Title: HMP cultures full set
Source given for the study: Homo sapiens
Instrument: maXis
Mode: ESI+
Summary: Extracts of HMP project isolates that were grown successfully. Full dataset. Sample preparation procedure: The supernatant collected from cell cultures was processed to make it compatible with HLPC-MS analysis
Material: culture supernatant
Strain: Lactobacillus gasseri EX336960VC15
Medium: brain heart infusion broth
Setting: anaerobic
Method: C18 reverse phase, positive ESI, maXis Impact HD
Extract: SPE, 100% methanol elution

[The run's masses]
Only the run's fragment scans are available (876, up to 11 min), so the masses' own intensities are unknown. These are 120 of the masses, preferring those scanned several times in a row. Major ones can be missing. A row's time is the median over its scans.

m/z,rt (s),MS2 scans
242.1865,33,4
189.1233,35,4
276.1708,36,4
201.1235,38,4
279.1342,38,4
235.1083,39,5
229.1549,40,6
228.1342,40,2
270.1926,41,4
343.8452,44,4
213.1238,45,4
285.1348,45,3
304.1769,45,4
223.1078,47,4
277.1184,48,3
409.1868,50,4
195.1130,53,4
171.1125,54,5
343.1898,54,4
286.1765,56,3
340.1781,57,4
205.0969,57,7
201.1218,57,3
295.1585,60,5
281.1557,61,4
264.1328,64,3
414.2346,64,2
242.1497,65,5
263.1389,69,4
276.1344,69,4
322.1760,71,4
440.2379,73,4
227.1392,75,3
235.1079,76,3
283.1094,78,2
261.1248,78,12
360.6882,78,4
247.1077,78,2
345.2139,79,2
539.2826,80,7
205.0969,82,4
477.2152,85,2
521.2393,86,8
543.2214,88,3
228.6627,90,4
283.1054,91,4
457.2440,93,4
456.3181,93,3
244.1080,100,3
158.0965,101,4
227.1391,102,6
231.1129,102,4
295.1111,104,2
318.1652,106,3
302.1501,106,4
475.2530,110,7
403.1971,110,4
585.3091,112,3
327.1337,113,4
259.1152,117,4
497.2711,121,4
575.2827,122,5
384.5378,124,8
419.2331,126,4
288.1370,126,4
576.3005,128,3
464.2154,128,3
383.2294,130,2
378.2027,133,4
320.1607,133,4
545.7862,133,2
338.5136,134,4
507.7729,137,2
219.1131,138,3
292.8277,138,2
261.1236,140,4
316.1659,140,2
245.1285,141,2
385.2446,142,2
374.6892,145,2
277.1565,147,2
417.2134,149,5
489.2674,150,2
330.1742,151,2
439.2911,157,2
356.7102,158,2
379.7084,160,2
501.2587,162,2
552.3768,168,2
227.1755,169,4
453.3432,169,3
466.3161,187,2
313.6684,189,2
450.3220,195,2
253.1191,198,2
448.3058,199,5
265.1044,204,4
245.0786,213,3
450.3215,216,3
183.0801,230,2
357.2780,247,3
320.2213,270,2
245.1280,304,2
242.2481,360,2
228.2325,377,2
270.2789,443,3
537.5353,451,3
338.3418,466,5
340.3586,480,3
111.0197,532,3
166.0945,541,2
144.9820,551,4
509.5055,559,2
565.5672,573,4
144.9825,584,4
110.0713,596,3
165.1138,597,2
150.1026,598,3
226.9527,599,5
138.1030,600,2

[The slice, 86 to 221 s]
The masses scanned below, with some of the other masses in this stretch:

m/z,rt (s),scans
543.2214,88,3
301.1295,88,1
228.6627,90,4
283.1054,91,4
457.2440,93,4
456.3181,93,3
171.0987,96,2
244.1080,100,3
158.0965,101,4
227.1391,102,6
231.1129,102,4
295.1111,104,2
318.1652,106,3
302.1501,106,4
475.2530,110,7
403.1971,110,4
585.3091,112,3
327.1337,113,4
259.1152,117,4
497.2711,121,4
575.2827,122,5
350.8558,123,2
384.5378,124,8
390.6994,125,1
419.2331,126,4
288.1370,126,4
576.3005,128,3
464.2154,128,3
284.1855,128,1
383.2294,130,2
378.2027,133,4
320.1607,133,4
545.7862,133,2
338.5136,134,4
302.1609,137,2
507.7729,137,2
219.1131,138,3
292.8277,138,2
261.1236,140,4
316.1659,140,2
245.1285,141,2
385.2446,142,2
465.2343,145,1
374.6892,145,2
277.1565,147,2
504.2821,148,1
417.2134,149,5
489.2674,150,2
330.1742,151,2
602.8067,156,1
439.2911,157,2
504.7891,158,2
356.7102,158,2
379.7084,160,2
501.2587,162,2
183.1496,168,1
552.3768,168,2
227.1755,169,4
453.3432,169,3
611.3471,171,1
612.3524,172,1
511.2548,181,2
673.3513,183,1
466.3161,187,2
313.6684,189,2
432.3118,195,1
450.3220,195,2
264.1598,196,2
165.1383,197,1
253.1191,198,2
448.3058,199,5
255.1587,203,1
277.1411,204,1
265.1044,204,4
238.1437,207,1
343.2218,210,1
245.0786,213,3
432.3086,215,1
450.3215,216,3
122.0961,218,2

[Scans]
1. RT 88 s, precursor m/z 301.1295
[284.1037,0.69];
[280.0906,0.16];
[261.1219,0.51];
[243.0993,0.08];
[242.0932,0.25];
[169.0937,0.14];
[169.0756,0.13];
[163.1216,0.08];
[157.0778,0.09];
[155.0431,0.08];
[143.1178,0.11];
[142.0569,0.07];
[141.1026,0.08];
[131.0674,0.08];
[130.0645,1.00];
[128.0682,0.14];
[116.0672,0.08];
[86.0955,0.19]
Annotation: Tentative composition C15H17N4O3+. (p = 0.63).
Fragment ions: 86.0955: C5H12N+ | 130.0645: C9H8N+ loss of C6H9N3O3 | 141.1026: C7H13N2O+ loss of C8H4N2O2 | 169.0756: C11H9N2+ loss of C4H8N2O3 | 261.1219: C14H17N2O3+ loss of CN2 | 284.1037: C15H14N3O3+ loss of NH3

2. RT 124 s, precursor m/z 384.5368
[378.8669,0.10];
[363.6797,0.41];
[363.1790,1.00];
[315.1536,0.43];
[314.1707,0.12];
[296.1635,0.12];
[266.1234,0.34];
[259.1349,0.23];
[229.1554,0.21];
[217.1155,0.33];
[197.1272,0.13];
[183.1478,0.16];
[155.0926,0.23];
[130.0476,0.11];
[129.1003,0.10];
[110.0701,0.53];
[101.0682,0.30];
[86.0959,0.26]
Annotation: Fragments with one fitting formula: 86.0959 C5H12N+. Often a marker: 86.0959 (leucine or isoleucine immonium); isomers are possible. No formula scored well. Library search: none.

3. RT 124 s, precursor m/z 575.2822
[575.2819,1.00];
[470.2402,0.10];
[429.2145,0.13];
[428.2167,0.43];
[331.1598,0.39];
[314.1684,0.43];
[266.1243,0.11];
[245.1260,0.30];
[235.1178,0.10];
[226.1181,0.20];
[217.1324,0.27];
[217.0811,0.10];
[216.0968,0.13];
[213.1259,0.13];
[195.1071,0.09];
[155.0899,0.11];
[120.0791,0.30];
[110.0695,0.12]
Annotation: [M+H]+ of C27H38N6O8; probably NC(=O)CCC(NC(=O)C1CCCN1C(=O)C1CCCN1C(=O)C(N)Cc1ccccc1)C(=O)NC(CO)C(=O)O or a near isomer. (p = 0.72).
Fragment ions: 195.1071: C5H15N4O4+ | 213.1259: C15H17O+ | 216.0968: C8H14N3O4+ | 217.1324: C13H17N2O+ | 226.1181: C10H16N3O3+ | 331.1598: C13H23N4O6+ | 428.2167: C23H30N3O5+ loss of C4H9N3O3 | 470.2402: C24H32N5O5+ loss of C3H7NO3 | 575.2819: C27H39N6O8+ precursor

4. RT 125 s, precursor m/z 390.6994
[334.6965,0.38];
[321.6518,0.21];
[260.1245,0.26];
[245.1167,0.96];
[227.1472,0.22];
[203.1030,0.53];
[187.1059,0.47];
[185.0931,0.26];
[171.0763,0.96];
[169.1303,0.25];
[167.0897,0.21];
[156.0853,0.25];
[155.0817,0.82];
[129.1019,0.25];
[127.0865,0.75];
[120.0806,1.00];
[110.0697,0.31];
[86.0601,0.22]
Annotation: Fragments with one fitting formula: 86.0601 C4H8NO+. No formula scored well. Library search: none.

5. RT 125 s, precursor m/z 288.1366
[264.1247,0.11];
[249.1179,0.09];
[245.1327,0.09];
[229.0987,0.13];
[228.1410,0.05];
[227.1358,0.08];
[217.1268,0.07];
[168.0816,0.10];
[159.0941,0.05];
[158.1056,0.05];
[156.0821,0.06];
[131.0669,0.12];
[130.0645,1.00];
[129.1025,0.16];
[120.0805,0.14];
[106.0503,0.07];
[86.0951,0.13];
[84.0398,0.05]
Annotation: Tentative composition C15H18N3O3+. This scan alone may not settle the call. (p = 0.75).
Fragment ions: 86.0951: C5H12N+ | 106.0503: C3H8NO3+ loss of C12H10N2 | 129.1025: C6H13N2O+ loss of C9H5NO2 | 130.0645: C9H8N+ loss of C6H10N2O3

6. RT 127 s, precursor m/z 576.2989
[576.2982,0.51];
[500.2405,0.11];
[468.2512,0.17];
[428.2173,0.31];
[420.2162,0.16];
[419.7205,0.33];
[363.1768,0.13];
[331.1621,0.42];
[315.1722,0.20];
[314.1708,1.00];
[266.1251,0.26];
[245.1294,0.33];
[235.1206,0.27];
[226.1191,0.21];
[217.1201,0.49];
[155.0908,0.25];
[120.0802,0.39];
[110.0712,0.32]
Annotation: Tentative composition C28H42N5O8+. This scan alone may not settle the call. (p = 0.66).
Fragment ions: 110.0712: C5H8N3+ | 235.1206: C16H15N2+ | 314.1708: C14H24N3O5+ | 420.2162: C26H30NO4+ | 428.2173: C23H30N3O5+ loss of C5H12N2O3 | 500.2405: C26H34N3O7+ loss of C2H8N2O | 576.2982: C28H42N5O8+ precursor

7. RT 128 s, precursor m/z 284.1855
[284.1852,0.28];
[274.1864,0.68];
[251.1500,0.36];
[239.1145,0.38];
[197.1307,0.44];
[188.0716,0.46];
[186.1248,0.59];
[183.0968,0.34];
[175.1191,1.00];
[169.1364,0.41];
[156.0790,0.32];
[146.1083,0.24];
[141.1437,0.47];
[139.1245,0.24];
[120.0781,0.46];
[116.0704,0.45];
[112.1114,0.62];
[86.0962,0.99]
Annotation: Tentative composition C15H26NO4+. (p = 0.69).
Fragment ions: 86.0962: C5H12N+ loss of C10H14O4 | 112.1114: C7H14N+ loss of C8H12O4 | 116.0704: C5H10NO2+ loss of C10H16O2 | 146.1083: C11H14+• | 156.0790: C11H10N+ | 251.1500: C14H21NO3+• | 284.1852: C15H26NO4+ precursor

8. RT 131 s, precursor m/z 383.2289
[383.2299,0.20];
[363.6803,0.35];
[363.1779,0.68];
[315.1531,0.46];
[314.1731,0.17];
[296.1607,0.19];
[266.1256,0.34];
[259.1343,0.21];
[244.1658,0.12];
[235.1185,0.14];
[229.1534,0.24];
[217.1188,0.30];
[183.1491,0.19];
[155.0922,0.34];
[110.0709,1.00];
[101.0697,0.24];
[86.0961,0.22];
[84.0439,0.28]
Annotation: C18H31N4O5+; most likely C18H30N4O5 as [M+H]+. No structure assigned. (p = 0.87). Class: Polypeptides. This scan alone may not settle the call.
Fragment ions: 84.0439: C4H6NO+ | 86.0961: C5H12N+ | 101.0697: C4H9N2O+ | 110.0709: C5H8N3+ | 155.0922: C6H11N4O+ | 183.1491: C10H19N2O+ | 217.1188: C9H17N2O4+ loss of C9H14N2O | 229.1534: C11H21N2O3+ loss of C7H10N2O2 | 235.1185: C11H15N4O2+ loss of C7H16O3 | 314.1731: C17H22N4O2+• | 383.2299: C18H31N4O5+ precursor
Candidates for C18H30N4O5 [M+H]+, with the chance of each: CCC(C)C(NC(=O)C1CCCN1C(=O)CNC(=O)C1CCCN1)C(=O)O (in silico) 7% | CC(C)CC(NC(=O)C1CCCN1C(=O)CNC(=O)C1CCCN1)C(=O)O (in silico) 7% | none of these 86%

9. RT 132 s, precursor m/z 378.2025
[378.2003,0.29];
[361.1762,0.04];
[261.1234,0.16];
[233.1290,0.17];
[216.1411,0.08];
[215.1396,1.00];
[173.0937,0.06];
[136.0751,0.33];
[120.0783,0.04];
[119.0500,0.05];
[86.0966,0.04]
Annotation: [M+H]+ of C19H27N3O5; probably Tyr-Pro-Val, CC(C)C(NC(=O)C1CCCN1C(=O)C(N)Cc1ccc(O)cc1)C(=O)O or a near isomer. (p = 0.71).
Fragment ions: 86.0966: C5H12N+ | 136.0751: C8H10NO+ | 215.1396: C10H19N2O3+ loss of C9H9NO2 | 233.1290: C13H17N2O2+ loss of C6H11NO3 | 261.1234: C14H17N2O3+ loss of C5H11NO2 | 361.1762: C19H25N2O5+ loss of NH3 | 378.2003: C19H28N3O5+ precursor

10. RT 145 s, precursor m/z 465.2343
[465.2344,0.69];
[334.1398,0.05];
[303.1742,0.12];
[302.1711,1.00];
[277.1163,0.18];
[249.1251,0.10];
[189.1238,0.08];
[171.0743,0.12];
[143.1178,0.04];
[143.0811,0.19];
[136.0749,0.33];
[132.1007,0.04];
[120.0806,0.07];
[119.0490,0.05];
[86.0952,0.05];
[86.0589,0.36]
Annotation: C22H33N4O7+; most likely C22H32N4O7 as [M+H]+. No structure assigned. (p = 0.97). Class: Carboxylic acids and derivatives.
Fragment ions: 86.0589: C4H8NO+ | 86.0952: C5H12N+ | 119.0490: C8H7O+ | 132.1007: C6H14NO2+ | 136.0749: C8H10NO+ | 143.0811: C6H11N2O2+ | 143.1178: C7H15N2O+ | 189.1238: C8H17N2O3+ | 277.1163: C14H17N2O4+ loss of C8H16N2O3 | 465.2344: C22H33N4O7+ precursor

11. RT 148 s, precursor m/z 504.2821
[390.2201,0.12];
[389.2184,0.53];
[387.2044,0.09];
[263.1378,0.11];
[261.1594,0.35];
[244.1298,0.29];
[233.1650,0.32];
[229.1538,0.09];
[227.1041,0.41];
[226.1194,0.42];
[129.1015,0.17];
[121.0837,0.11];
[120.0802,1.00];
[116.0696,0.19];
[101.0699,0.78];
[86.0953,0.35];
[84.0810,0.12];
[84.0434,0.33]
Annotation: Tentative composition C25H38N5O6+. This scan alone may not settle the call. (p = 0.72).
Fragment ions: 84.0434: C4H6NO+ | 84.0810: C5H10N+ | 86.0953: C5H12N+ | 101.0699: C4H9N2O+ | 116.0696: C5H10NO2+ | 129.1015: C6H13N2O+ | 229.1538: C11H21N2O3+ | 233.1650: C14H21N2O+ | 261.1594: C15H21N2O2+ | 263.1378: C14H19N2O3+ | 389.2184: C20H29N4O4+ loss of C5H9NO2
Candidates for C25H37N5O6 [M+H]+, with the chance of each: CC(C)CC(NC(=O)C(N)Cc1ccccc1)C(=O)NC(CCC(N)=O)C(=O)N1CCCC1C(=O)O (in silico) 12% | none of these 88%

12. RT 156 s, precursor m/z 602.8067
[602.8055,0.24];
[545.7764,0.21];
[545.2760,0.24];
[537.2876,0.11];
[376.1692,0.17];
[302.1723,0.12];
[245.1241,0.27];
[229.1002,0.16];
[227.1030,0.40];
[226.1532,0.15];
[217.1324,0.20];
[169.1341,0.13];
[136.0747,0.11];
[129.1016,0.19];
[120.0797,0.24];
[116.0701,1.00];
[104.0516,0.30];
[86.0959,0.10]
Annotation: Fragments with one fitting formula: 169.1341 C9H17N2O+, 116.0701 C5H10NO2+, 86.0959 C5H12N+. No formula scored well. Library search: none.

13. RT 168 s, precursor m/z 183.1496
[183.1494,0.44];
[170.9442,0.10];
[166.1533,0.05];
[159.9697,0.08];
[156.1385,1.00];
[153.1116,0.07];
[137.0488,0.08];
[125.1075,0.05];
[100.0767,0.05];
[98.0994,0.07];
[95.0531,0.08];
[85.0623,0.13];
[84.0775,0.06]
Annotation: C10H19N2O+; most likely C10H18N2O as [M+H]+. No structure assigned. This scan alone may not settle the call. (p = 0.93).
Fragment ions: 125.1075: C7H13N2+ loss of C3H6O | 156.1385: C9H18NO+ loss of HCN | 183.1494: C10H19N2O+ precursor

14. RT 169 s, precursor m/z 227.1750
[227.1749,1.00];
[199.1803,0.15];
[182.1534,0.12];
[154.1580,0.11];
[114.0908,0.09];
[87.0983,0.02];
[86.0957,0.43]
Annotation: Tentatively Cyclo(L-leucyl-leucyl), CC(C)CC1NC(=O)C(CC(C)C)NC1=O or a related isomer (C12H22N2O2, [M+H]+). (p = 0.52). Class: Carboxylic acids and derivatives.
Fragment ions: 86.0957: C5H12N+ loss of C7H11NO2 | 114.0908: C6H12NO+ loss of C6H11NO | 154.1580: C10H20N+ loss of C2H3NO2 | 182.1534: C11H20NO+ loss of CH3NO | 199.1803: C11H23N2O+ loss of CO | 227.1749: C12H23N2O2+ precursor

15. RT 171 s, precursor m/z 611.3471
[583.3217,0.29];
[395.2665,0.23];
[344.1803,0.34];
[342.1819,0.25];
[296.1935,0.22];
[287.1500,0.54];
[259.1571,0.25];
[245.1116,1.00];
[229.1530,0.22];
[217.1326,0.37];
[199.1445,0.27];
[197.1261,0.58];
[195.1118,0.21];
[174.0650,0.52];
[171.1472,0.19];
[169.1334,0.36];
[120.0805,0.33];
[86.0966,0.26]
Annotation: Fragments with one fitting formula: 86.0966 C5H12N+. Often a marker: 86.0966 (leucine or isoleucine immonium); isomers are possible. No formula scored well. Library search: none.

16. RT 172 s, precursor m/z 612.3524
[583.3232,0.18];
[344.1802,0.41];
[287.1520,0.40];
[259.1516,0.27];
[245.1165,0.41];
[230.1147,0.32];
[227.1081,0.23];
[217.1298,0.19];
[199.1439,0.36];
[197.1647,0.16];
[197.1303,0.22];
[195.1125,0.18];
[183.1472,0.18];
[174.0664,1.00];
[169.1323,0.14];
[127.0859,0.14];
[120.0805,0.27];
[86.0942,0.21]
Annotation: No formula scored well. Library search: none.

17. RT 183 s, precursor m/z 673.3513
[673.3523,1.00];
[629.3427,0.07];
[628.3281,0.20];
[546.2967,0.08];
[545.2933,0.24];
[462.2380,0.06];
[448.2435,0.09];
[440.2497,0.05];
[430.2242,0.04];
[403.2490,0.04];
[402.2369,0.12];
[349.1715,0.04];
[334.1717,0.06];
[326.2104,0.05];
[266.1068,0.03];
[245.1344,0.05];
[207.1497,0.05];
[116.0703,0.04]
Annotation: C31H50N6NaO9+; most likely C31H50N6O9 as [M+Na]+. No structure assigned. This ion alone may not settle the call. (p = 0.71).
Fragment ions: 116.0703: C5H10NO2+ | 207.1497: C12H19N2O+ | 326.2104: C21H28NO2+ | 430.2242: C16H33N5NaO7+ | 628.3281: C30H47N5NaO8+ loss of CH3NO | 673.3523: C31H50N6NaO9+ precursor

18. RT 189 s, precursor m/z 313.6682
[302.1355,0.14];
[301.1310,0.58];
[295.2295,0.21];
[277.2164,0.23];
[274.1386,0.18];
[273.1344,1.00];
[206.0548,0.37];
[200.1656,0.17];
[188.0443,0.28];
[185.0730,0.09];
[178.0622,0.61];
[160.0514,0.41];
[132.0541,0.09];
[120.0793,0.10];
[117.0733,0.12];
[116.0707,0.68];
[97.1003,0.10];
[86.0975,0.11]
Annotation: Fragments with one fitting formula: 97.1003 C7H13+. No formula scored well. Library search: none.

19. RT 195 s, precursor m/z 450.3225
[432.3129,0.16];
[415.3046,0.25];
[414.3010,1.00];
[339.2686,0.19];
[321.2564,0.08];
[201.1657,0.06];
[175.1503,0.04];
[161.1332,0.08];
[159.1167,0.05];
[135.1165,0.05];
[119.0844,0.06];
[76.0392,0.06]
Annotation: Level 3: C26H43NO5 | [M+H]+ | Glycoursodeoxycholic acid or isomer | CC(CCC(=O)NCC(=O)O)C1CCC2C3C(O)CC4CC(O)CCC4(C)C3CCC12C The isomer glycodeoxycholic acid (CC(CCC(=O)NCC(=O)O)C1CCC2C3CCC4CC(O)CCC4(C)C3CC(O)C12C) fits about as well.
Fragment ions: 135.1165: C10H15+ | 321.2564: C24H33+ | 339.2686: C24H35O+ | 414.3010: C26H40NO3+ loss of 2 H2O

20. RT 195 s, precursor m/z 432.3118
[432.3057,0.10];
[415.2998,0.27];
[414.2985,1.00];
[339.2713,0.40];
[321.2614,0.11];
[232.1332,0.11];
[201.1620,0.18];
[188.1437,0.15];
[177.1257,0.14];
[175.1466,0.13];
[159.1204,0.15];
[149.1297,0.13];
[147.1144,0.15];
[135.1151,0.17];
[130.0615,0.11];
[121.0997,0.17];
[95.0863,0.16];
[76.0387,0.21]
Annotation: Comes out with scan 19, and together they fit one molecule, C26H43NO5, as [M+H]+ there and [M+H-H2O]+ here. The ion is then C26H42NO4+.
Fragment ions: 76.0387: C2H6NO2+ | 95.0863: C7H11+ | 121.0997: C9H13+ | 135.1151: C10H15+ | 175.1466: C13H19+ | 177.1257: C12H17O+ | 188.1437: C13H18N+ | 201.1620: C15H21+ | 232.1332: C14H18NO2+ | 414.2985: C26H40NO3+ loss of H2O | 432.3057: C26H42NO4+ precursor

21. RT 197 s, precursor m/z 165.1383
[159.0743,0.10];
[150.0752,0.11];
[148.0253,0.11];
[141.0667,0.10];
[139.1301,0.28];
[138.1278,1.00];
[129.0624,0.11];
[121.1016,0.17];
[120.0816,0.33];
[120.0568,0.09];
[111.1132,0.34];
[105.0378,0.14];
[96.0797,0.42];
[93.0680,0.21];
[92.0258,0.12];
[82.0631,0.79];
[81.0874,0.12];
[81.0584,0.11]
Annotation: Ion formula C10H17N2+; adduct and structure open. This scan alone may not settle the call. Much of the strong signal is not assigned to this ion.

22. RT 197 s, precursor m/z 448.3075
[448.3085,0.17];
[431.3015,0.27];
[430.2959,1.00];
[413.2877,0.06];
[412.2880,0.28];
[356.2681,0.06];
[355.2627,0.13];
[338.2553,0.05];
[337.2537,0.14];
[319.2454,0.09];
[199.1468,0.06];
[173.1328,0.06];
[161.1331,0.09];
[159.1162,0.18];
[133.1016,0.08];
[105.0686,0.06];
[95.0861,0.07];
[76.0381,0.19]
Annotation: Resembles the [M+H]+ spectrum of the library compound (CC(CCC(=O)OCCN)C1CCC2C3CCC4CC(=O)CCC4(C)C3CC(O)C12C, m/z 434.3265); the precursor differs by +O -H2. Ion C26H42NO5+, neutral C26H41NO5. The formula is firmer than the structure.
Fragment ions: 76.0381: C2H6NO2+ | 95.0861: C7H11+ | 105.0686: C8H9+ | 133.1016: C10H13+ | 159.1162: C12H15+ | 173.1328: C13H17+ | 199.1468: C15H19+ | 319.2454: C17H35O5+ loss of C9H7N | 337.2537: C24H33O+ | 355.2627: C24H35O2+ loss of C2H7NO3 | 430.2959: C26H40NO4+ loss of H2O | 448.3085: C26H42NO5+ precursor

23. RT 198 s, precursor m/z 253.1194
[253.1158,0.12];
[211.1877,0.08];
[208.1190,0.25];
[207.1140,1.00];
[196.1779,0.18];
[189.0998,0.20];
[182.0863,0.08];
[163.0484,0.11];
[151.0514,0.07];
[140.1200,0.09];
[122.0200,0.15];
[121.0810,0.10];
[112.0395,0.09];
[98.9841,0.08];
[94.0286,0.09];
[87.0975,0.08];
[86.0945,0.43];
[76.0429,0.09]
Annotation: Tentative composition C12H17N2O4+.

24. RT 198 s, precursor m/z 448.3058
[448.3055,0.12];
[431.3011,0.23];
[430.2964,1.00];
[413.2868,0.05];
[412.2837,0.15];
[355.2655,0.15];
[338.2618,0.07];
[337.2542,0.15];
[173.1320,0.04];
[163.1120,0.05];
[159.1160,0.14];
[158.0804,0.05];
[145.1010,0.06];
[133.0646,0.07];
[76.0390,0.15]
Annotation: C26H42NO5+; most likely C26H41NO5 as [M+H]+. No structure assigned. (p = 0.91).
Fragment ions: 76.0390: C2H6NO2+ | 133.0646: C9H9O+ | 145.1010: C11H13+ | 158.0804: C7H12NO3+ | 159.1160: C12H15+ | 163.1120: C11H15O+ | 173.1320: C13H17+ | 412.2837: C26H38NO3+ loss of 2 H2O | 430.2964: C26H40NO4+ loss of H2O | 448.3055: C26H42NO5+ precursor

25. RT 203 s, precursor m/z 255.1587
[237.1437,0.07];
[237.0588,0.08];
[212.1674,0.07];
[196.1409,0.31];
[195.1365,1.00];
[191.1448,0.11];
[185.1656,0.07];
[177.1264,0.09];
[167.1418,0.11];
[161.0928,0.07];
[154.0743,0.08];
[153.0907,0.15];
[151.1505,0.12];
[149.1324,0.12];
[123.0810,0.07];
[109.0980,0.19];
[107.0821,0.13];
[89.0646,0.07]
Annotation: C14H23O4+; most likely C14H22O4 as [M+H]+. No structure assigned. (p = 0.80).
Fragment ions: 123.0810: C8H11O+ loss of C6H12O3 | 149.1324: C11H17+ loss of C3H6O4 | 153.0907: C9H13O2+ loss of C5H10O2 | 167.1418: C11H19O+ loss of C3H4O3 | 177.1264: C12H17O+ loss of C2H6O3 | 195.1365: C12H19O2+ loss of C2H4O2

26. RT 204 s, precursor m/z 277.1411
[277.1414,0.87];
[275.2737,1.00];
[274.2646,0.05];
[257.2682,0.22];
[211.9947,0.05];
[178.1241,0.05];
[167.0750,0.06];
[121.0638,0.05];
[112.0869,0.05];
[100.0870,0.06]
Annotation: Appears at about the same time as scan 25, and together they fit one molecule, C14H22O4, as [M+H]+ there and [M+Na]+ here. The ion is then C14H22NaO4+.

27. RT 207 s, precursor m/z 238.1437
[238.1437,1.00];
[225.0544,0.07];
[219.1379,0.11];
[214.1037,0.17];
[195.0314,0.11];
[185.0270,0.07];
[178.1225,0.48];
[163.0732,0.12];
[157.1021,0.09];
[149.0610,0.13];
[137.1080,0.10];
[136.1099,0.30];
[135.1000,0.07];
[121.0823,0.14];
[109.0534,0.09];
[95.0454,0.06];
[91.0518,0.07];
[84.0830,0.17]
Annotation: C13H20NO3+; most likely C13H19NO3 as [M+H]+. No structure assigned.

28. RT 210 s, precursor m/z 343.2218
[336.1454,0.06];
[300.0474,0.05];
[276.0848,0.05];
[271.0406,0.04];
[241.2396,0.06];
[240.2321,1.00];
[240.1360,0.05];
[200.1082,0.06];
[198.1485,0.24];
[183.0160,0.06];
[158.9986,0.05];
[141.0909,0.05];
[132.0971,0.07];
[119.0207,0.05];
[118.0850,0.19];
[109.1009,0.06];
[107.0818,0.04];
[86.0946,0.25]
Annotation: C17H31N2O5+; most likely C17H30N2O5 as [M+H]+. No structure assigned. This scan alone may not settle the call. (p = 0.90).
Fragment ions: 107.0818: C3H11N2O2+ | 109.1009: C8H13+ | 118.0850: C5H12NO2+ | 141.0909: C8H13O2+ | 198.1485: C11H20NO2+ loss of C6H11NO3 | 240.1360: C16H18NO+ | 240.2321: C15H30NO+ loss of C2HNO4

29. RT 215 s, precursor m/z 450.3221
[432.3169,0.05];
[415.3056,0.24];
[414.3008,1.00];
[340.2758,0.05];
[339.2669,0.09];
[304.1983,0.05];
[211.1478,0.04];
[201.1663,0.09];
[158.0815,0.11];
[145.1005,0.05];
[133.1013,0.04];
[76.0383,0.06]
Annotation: Level 3: C26H43NO5 | [M+H]+ | Glycoursodeoxycholic acid or isomer | CC(CCC(=O)NCC(=O)O)C1CCC2C3C(O)CC4CC(O)CCC4(C)C3CCC12C The isomer glycodeoxycholic acid (CC(CCC(=O)NCC(=O)O)C1CCC2C3CCC4CC(O)CCC4(C)C3CC(O)C12C) fits about as well.
Fragment ions: 158.0815: C7H12NO3+ | 211.1478: C16H19+ | 339.2669: C24H35O+ | 414.3008: C26H40NO3+ loss of 2 H2O

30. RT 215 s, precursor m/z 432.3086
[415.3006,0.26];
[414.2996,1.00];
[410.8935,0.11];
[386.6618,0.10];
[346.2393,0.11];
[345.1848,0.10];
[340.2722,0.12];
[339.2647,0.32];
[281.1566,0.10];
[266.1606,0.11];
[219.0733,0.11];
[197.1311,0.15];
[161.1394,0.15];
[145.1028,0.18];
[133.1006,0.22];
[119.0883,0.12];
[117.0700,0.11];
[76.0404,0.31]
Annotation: Appears at about the same time as scan 29, and together they fit one molecule, C26H43NO5, as [M+H]+ there and [M+H-H2O]+ here. The ion is then C26H42NO4+.
Fragment ions: 117.0700: C9H9+ | 133.1006: C10H13+ | 197.1311: C15H17+ | 339.2647: C24H35O+ loss of C2H7NO3 | 340.2722: C24H36O+• | 414.2996: C26H40NO3+ loss of H2O

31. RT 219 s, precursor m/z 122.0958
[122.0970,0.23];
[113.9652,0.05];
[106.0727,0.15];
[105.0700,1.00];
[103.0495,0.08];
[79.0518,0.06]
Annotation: Ion formula C8H12N+; adduct and structure open. (p = 1.00). Class: Benzene and substituted derivatives.
Fragment ions: 105.0700: C8H9+ loss of NH3 | 122.0970: C8H12N+ precursor

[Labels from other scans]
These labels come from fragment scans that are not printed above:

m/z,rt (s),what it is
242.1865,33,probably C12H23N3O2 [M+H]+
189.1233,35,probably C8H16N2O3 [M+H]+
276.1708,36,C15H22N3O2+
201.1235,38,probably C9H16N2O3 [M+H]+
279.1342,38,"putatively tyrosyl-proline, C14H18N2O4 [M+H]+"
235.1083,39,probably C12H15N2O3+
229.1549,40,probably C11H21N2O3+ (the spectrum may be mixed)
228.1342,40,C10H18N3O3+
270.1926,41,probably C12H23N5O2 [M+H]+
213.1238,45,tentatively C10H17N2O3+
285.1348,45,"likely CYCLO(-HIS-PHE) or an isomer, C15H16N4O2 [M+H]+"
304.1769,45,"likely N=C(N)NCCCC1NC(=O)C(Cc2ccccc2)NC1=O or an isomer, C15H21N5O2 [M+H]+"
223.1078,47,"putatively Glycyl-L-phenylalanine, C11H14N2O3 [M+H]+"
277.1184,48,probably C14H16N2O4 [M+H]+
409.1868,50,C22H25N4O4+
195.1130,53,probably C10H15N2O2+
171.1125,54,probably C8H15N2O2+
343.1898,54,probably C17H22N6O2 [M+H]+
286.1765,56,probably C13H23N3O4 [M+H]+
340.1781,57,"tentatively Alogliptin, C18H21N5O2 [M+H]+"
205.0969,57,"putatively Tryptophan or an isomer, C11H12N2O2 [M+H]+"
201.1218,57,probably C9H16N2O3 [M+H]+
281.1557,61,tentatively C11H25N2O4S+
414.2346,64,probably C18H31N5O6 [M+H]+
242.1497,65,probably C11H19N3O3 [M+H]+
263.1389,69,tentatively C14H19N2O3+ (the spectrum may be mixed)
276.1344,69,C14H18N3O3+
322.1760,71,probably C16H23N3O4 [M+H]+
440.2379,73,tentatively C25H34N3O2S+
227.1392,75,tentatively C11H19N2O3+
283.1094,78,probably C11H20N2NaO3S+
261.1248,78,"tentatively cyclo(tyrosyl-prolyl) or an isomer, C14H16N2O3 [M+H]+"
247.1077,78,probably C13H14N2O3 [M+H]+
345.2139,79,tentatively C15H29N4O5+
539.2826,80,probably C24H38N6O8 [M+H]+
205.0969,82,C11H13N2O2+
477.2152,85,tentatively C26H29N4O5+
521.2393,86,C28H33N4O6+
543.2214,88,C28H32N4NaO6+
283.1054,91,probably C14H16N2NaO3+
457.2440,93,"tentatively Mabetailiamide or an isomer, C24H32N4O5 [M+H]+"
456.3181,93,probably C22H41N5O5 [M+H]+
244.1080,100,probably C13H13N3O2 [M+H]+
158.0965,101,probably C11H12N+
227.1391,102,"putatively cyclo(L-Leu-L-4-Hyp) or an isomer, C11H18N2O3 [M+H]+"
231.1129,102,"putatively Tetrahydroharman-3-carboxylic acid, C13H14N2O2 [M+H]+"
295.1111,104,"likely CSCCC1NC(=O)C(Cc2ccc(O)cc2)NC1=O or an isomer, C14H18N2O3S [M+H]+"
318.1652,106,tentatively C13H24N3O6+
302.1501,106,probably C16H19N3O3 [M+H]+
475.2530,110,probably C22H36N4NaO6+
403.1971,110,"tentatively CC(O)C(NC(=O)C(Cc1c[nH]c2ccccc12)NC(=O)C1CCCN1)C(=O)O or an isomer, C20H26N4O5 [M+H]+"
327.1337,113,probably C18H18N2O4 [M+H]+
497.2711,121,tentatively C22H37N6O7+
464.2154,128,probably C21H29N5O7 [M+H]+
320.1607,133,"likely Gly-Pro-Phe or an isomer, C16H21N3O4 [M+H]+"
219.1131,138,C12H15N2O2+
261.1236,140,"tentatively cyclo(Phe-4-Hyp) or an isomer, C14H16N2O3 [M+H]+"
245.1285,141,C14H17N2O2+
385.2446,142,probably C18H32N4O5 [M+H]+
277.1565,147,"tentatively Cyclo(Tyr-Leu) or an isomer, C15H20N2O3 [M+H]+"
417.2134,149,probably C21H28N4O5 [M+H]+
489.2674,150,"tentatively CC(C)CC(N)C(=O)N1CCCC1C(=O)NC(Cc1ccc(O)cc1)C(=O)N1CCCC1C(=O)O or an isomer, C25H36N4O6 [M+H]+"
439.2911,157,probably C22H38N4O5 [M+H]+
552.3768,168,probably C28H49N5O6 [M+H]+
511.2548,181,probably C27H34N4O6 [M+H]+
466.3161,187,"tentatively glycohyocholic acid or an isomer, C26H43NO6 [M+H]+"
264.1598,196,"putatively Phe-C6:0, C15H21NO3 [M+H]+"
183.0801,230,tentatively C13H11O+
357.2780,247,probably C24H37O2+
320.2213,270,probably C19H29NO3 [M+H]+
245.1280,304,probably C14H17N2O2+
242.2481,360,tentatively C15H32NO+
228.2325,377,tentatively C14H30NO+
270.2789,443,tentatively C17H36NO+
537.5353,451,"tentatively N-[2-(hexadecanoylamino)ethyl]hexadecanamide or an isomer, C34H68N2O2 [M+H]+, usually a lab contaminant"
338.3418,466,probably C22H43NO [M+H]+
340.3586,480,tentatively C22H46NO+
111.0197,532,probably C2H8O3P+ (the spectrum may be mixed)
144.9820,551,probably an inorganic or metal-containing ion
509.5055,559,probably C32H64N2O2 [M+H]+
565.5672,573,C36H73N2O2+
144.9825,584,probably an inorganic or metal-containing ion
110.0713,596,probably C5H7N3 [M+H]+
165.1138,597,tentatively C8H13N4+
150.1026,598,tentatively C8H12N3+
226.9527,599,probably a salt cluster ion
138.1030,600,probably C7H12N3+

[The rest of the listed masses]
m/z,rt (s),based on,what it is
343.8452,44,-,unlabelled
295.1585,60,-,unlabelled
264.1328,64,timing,probably [M+Na]+ of the molecule that gives 242.1497 (C11H19N3O3)
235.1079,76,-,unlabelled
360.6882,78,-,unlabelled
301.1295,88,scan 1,tentatively C15H17N4O3+
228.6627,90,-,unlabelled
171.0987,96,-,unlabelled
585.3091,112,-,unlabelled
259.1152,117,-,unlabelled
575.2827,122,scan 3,"likely NC(=O)CCC(NC(=O)C1CCCN1C(=O)C1CCCN1C(=O)C(N)Cc1ccccc1)C(=O)NC(CO)C(=O)O or an isomer, C27H38N6O8 [M+H]+"
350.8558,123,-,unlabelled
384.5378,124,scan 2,unlabelled
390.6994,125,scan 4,unlabelled
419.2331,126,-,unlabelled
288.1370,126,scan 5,tentatively C15H18N3O3+
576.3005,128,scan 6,tentatively C28H42N5O8+
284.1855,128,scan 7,tentatively C15H26NO4+
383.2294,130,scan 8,probably C18H30N4O5 [M+H]+
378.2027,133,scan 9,"likely Tyr-Pro-Val or an isomer, C19H27N3O5 [M+H]+"
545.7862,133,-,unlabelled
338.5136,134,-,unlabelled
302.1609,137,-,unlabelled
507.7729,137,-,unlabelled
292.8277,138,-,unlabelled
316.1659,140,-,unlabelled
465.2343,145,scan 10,probably C22H32N4O7 [M+H]+
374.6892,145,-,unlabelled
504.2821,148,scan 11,tentatively C25H38N5O6+
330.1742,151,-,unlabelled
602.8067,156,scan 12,unlabelled
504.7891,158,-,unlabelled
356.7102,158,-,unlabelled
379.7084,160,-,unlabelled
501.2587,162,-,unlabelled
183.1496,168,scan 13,probably C10H18N2O [M+H]+
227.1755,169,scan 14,"tentatively Cyclo(L-leucyl-leucyl) or an isomer, C12H22N2O2 [M+H]+"
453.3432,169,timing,probably [2M+H]+ of the molecule that gives 227.1755 (tentatively Cyclo(L-leucyl-leucyl) or an isomer)
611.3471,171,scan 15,unlabelled
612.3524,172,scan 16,unlabelled
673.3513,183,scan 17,probably C31H50N6O9 [M+Na]+
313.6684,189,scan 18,unlabelled
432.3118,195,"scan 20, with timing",probably [M+H-H2O]+ of the molecule that gives 450.3220 (tentatively Glycoursodeoxycholic acid or an isomer)
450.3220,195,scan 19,"tentatively Glycoursodeoxycholic acid or an isomer, C26H43NO5 [M+H]+"
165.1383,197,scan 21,probably C10H17N2+ (the spectrum may be mixed)
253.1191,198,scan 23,tentatively C12H17N2O4+
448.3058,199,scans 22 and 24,probably C26H41NO5 [M+H]+
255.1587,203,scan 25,probably C14H22O4 [M+H]+
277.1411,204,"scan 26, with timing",probably [M+Na]+ of the molecule that gives 255.1587 (C14H22O4)
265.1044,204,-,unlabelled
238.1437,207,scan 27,probably C13H19NO3 [M+H]+
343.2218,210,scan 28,probably C17H30N2O5 [M+H]+
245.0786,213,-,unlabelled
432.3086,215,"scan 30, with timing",probably [M+H-H2O]+ of the molecule that gives 450.3215 (tentatively Glycoursodeoxycholic acid or an isomer)
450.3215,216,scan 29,"tentatively Glycoursodeoxycholic acid or an isomer, C26H43NO5 [M+H]+"
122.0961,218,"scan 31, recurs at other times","C8H12N+ (perhaps background, or a peak's tail)"
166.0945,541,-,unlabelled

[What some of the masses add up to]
- At 65 s, 2 masses probably come from one molecule, C11H19N3O3: 242.1497 [M+H]+ and 264.1328 [M+Na]+.
- At 169 s, 2 masses probably come from one molecule, tentatively Cyclo(L-leucyl-leucyl) or an isomer (C12H22N2O2): 227.1755 [M+H]+ and 453.3432 [2M+H]+.
- At 195 s, 2 masses probably come from one molecule, tentatively Glycoursodeoxycholic acid or an isomer (C26H43NO5): 450.3220 [M+H]+ and 432.3118 [M+H-H2O]+.
- At 203 s, 2 masses probably come from one molecule, C14H22O4: 255.1587 [M+H]+ and 277.1411 [M+Na]+.
- At 216 s, 2 masses probably come from one molecule, tentatively Glycoursodeoxycholic acid or an isomer (C26H43NO5): 450.3215 [M+H]+ and 432.3086 [M+H-H2O]+.